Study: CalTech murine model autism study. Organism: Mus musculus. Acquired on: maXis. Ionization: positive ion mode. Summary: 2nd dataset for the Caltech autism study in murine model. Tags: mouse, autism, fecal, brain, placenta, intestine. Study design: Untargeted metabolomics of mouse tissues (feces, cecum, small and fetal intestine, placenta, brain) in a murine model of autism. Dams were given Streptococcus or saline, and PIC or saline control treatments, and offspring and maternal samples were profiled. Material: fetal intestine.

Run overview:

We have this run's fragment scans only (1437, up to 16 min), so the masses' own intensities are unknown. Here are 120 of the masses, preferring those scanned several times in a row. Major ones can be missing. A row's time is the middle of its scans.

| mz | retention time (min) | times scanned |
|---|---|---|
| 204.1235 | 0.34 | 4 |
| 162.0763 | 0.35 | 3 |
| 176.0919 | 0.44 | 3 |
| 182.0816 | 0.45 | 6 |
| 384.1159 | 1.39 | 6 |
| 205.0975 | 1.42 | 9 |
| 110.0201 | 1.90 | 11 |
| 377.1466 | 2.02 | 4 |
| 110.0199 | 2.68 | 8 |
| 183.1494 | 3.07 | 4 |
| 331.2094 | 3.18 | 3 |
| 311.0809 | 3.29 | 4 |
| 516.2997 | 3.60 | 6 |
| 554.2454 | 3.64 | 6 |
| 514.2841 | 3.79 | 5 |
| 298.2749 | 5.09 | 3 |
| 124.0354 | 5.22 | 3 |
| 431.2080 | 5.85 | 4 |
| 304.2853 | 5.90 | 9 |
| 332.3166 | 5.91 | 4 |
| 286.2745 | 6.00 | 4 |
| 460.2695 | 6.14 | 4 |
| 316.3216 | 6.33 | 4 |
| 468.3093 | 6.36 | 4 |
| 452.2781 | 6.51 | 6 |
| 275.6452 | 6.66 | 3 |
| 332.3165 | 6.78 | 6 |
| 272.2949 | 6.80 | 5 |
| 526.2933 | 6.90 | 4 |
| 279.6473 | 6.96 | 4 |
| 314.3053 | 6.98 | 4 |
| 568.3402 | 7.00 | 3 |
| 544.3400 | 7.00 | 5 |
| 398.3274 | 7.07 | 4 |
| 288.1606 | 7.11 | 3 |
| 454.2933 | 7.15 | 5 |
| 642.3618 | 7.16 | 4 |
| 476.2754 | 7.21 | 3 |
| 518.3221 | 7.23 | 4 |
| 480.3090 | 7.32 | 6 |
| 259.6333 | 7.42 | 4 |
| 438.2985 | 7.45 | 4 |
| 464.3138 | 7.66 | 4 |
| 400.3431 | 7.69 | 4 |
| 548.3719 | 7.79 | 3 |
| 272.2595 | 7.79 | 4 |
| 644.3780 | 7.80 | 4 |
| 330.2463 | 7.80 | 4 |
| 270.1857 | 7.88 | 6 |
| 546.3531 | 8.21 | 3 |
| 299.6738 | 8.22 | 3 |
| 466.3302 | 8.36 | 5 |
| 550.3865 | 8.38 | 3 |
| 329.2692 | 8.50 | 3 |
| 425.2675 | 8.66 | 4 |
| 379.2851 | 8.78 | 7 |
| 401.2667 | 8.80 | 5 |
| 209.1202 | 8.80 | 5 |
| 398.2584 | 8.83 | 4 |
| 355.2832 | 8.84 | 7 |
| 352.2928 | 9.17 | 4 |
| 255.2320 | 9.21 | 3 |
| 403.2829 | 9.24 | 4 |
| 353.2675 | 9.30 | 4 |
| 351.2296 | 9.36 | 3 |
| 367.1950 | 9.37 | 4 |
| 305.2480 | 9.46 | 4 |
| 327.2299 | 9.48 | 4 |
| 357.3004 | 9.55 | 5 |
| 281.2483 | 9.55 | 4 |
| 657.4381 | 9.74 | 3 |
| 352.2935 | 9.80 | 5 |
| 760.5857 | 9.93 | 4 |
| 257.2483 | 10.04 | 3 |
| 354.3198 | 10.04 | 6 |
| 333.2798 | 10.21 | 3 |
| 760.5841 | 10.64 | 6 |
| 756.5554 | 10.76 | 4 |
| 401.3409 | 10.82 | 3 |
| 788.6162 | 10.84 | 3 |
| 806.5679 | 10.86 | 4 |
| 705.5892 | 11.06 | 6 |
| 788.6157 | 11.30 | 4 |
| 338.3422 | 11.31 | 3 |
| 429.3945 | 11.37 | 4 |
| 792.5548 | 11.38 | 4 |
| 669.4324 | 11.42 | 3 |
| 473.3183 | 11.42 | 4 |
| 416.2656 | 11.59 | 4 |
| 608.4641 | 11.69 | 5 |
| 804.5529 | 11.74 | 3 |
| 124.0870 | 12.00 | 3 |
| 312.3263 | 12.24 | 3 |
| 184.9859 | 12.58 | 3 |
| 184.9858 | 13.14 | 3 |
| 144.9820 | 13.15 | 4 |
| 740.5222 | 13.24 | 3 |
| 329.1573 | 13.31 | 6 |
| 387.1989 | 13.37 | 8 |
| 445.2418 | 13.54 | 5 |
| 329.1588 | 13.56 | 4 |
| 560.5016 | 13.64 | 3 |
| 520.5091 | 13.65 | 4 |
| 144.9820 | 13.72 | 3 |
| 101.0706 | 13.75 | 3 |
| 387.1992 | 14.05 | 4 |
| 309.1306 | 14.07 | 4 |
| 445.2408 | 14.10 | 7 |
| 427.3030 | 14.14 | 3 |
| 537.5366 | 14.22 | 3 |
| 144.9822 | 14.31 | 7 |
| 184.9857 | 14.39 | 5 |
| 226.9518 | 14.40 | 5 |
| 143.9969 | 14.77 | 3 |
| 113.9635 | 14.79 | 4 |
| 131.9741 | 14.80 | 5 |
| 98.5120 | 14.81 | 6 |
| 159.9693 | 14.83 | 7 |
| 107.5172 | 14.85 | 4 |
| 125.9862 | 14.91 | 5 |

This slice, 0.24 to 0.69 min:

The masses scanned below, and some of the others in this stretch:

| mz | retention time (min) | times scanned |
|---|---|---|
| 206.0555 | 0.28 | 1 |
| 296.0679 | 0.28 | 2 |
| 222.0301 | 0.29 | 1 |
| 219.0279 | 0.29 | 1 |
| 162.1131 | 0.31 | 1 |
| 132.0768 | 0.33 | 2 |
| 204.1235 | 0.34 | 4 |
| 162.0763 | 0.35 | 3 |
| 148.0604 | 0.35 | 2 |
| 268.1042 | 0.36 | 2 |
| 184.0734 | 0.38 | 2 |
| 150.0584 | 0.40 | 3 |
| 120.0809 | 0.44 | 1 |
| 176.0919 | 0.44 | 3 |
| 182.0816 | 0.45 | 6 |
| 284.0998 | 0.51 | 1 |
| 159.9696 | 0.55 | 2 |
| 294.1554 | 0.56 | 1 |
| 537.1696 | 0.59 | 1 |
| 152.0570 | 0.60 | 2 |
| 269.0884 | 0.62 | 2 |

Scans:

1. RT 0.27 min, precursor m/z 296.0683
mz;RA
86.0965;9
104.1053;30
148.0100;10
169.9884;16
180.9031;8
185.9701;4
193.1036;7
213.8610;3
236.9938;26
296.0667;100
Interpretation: Ion formula probably C8H20KNO6P+. A better scan would help confirm this.

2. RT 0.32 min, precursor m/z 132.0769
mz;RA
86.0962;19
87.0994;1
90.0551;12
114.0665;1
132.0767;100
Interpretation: Ion formula C4H10N3O2+; adduct and structure open.

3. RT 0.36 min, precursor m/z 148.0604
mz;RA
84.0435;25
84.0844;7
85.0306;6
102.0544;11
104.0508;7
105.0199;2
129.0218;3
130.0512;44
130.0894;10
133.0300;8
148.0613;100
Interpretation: Ion formula C5H10NO4+; adduct and structure open. A better scan would help confirm this.

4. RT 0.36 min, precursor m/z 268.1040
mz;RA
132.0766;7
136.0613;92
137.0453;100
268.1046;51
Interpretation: [M+H]+ of C10H13N5O4, probably Adenosine, Nc1ncnc2c1ncn2C1OC(CO)C(O)C1O. Confidence 0.79.
Peak formulas, by exact mass:
- 132.0766 = C4H10N3O2+
- 136.0613 = C5H6N5+ protonated adenine
- 137.0453 = C5H5N4O+
- 268.1046 = precursor
Chance of each structure for C10H13N5O4 [M+H]+:
- Adenosine, Nc1ncnc2c1ncn2C1OC(CO)C(O)C1O: 79%
- something else: 21%

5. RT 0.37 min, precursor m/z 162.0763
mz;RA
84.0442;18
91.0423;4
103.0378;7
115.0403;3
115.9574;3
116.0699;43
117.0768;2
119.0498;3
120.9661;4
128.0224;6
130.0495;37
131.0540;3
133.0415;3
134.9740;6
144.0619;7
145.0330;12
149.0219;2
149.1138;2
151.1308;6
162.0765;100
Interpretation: C6H12NO4+; most likely C6H11NO4 as [M+H]+. No structure assigned. A better scan would help confirm this. Confidence 0.88.
Peak formulas, by exact mass:
- 84.0442 = C4H6NO+
- 103.0378 = C4H7O3+
- 116.0699 = C5H10NO2+
- 130.0495 = C5H8NO3+
- 162.0765 = precursor
Chance of each structure for C6H11NO4 [M+H]+:
- Glutamic acid gamma methyl ester, COC(=O)CCC(N)C(=O)O: 32%
- 3-(3-hydroxypropanoylamino)propanoic acid, O=C(O)CCNC(=O)CCO: 3%
- something else: 65%

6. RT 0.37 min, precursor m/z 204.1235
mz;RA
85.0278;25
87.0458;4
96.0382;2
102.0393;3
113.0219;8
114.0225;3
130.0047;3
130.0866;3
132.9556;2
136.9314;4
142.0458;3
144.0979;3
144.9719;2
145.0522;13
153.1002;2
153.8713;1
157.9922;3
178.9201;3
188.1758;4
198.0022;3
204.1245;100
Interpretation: Ion formula C9H18NO4+; adduct and structure open. A better scan would help confirm this.

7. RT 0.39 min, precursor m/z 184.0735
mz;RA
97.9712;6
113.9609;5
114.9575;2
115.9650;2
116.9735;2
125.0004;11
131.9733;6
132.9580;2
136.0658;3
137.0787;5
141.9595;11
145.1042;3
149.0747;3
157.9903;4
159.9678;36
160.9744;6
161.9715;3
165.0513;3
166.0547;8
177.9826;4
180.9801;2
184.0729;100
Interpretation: Ion formula probably C5H15NO4P+. A better scan would help confirm this.

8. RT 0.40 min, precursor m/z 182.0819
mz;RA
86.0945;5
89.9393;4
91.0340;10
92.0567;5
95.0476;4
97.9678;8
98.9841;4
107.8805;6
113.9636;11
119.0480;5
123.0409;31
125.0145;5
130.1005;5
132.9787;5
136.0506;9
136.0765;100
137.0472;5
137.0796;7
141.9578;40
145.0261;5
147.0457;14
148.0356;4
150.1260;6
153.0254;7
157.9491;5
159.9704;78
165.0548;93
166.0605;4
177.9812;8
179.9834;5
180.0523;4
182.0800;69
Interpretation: [M+H]+ of C9H11NO3, probably Tyrosine, NC(Cc1ccc(O)cc1)C(=O)O. Confidence 0.74. Class: Carboxylic acids and derivatives. A better scan would help confirm this.
Peak formulas, by exact mass:
- 119.0480 = C8H7O+
- 136.0765 = C8H10NO+ tyrosine immonium
- 165.0548 = C9H9O3+
- 182.0800 = precursor
Chance of each structure for C9H11NO3 [M+H]+:
- Tyrosine, NC(Cc1ccc(O)cc1)C(=O)O: 74%
- something else: 26%

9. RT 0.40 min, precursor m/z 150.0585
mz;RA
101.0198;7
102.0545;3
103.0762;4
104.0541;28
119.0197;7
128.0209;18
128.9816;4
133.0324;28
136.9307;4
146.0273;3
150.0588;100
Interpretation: [M+H]+ of C5H11NO2S, probably Methionine, CSCCC(N)C(=O)O.

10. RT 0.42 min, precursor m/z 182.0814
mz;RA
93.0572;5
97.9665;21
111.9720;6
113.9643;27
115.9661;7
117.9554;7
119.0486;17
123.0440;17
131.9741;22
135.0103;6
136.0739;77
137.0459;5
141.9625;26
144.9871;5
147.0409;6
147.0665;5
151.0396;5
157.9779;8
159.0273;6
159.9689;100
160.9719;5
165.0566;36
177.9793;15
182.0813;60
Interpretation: Ion formula C9H12NO3+; adduct and structure open. A better scan would help confirm this. Some main peaks are unassigned, so the spectrum may be mixed.

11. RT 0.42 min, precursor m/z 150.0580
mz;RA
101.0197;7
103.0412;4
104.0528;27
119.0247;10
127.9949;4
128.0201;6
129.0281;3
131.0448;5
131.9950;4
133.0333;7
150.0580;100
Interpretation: C5H12NO2S+; most likely C5H11NO2S as [M+H]+. No structure assigned.

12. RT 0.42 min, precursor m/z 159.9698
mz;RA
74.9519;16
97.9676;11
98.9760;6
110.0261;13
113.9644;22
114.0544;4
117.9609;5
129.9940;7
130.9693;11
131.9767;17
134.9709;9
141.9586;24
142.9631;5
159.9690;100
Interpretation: Ion formula probably C4H2NO4S+. A better scan would help confirm this.

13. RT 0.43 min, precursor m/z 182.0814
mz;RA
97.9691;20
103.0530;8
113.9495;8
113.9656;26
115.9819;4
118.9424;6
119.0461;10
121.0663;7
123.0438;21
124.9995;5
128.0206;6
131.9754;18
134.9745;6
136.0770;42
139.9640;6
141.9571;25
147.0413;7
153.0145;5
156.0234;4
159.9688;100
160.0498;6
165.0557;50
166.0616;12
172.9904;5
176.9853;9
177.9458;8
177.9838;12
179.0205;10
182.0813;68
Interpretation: Ion formula C9H12NO3+; adduct and structure open. A better scan would help confirm this. Some main peaks are unassigned, so the spectrum may be mixed.

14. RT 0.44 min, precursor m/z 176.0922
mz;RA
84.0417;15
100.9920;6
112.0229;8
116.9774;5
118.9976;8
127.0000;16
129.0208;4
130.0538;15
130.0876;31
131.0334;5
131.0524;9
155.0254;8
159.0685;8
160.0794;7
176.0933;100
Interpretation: Precursor loses C2H7N to 131.0334, CH2O2 to 130.0876. Formula: undetermined. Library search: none.

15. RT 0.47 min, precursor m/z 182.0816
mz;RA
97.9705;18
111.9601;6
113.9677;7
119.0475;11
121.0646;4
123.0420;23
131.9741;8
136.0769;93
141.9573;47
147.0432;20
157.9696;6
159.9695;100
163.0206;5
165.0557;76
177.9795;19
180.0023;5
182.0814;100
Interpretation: Ion formula probably C9H12NO3+. A better scan would help confirm this.

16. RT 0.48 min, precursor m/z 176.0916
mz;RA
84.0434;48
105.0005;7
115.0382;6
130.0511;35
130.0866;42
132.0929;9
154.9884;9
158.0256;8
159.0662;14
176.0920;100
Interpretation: C7H14NO4+; most likely C7H13NO4 as [M+H]+. No structure assigned. A better scan would help confirm this. Confidence 0.91.
Peak formulas, by exact mass:
- 84.0434 = C4H6NO+
- 115.0382 = C5H7O3+
- 130.0866 = C6H12NO2+
- 176.0920 = precursor
Chance of each structure for C7H13NO4 [M+H]+:
- Poly(gamma-ethyl L-glutamate), CCOC(=O)CCC(N)C(=O)O: 48%
- something else: 52%

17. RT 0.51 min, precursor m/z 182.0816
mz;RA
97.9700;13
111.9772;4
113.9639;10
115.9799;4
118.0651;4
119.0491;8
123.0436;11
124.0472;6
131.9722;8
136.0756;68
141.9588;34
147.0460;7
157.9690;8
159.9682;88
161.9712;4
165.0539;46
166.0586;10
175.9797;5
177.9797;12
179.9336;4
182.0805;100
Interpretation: Ion formula C9H12NO3+; adduct and structure open.

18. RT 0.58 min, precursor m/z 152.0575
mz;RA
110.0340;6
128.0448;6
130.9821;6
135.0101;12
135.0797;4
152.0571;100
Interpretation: Ion formula probably C5H6N5O+. A better scan would help confirm this.

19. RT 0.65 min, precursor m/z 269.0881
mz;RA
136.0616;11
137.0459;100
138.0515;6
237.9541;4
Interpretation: [M+H]+ of C10H12N4O5, probably Inosine, O=c1nc[nH]c2c1ncn2C1OC(CO)C(O)C1O. Confidence 0.89.
Peak formulas, by exact mass:
- 137.0459 = C5H5N4O+
Chance of each structure for C10H12N4O5 [M+H]+:
- Inosine, O=c1nc[nH]c2c1ncn2C1OC(CO)C(O)C1O: 89%
- something else: 11%

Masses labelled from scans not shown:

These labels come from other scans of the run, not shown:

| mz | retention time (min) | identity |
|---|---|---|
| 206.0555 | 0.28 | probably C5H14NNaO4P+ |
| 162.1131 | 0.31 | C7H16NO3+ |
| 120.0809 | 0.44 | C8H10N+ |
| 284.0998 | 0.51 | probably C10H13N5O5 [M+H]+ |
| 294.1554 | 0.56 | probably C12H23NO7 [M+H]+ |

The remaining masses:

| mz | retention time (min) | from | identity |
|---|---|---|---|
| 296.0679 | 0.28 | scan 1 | tentatively C8H20KNO6P+ |
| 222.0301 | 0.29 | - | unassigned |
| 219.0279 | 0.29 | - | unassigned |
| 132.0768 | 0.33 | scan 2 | probably C4H10N3O2+ |
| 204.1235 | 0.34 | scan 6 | probably C9H18NO4+ |
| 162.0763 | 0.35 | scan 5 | probably C6H11NO4 [M+H]+ |
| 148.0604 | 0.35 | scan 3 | probably C5H10NO4+ |
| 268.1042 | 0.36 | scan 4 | likely Adenosine, C10H13N5O4 [M+H]+ |
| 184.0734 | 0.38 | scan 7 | tentatively C5H15NO4P+ |
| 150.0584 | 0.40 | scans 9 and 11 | likely Methionine, C5H11NO2S [M+H]+ |
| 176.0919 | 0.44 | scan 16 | probably C7H13NO4 [M+H]+ |
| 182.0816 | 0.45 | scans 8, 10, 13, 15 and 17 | likely Tyrosine, C9H11NO3 [M+H]+ |
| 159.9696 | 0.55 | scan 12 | tentatively C4H2NO4S+ |
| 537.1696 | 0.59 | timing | probably [2M+H]+ of the molecule that gives 269.0884 (likely Inosine) |
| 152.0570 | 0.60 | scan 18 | tentatively C5H6N5O+ |
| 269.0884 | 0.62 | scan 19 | likely Inosine, C10H12N4O5 [M+H]+ |

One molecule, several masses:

- At 0.62 min, 2 masses probably come from one molecule, likely Inosine (C10H12N4O5): 269.0884 [M+H]+ and 537.1696 [2M+H]+.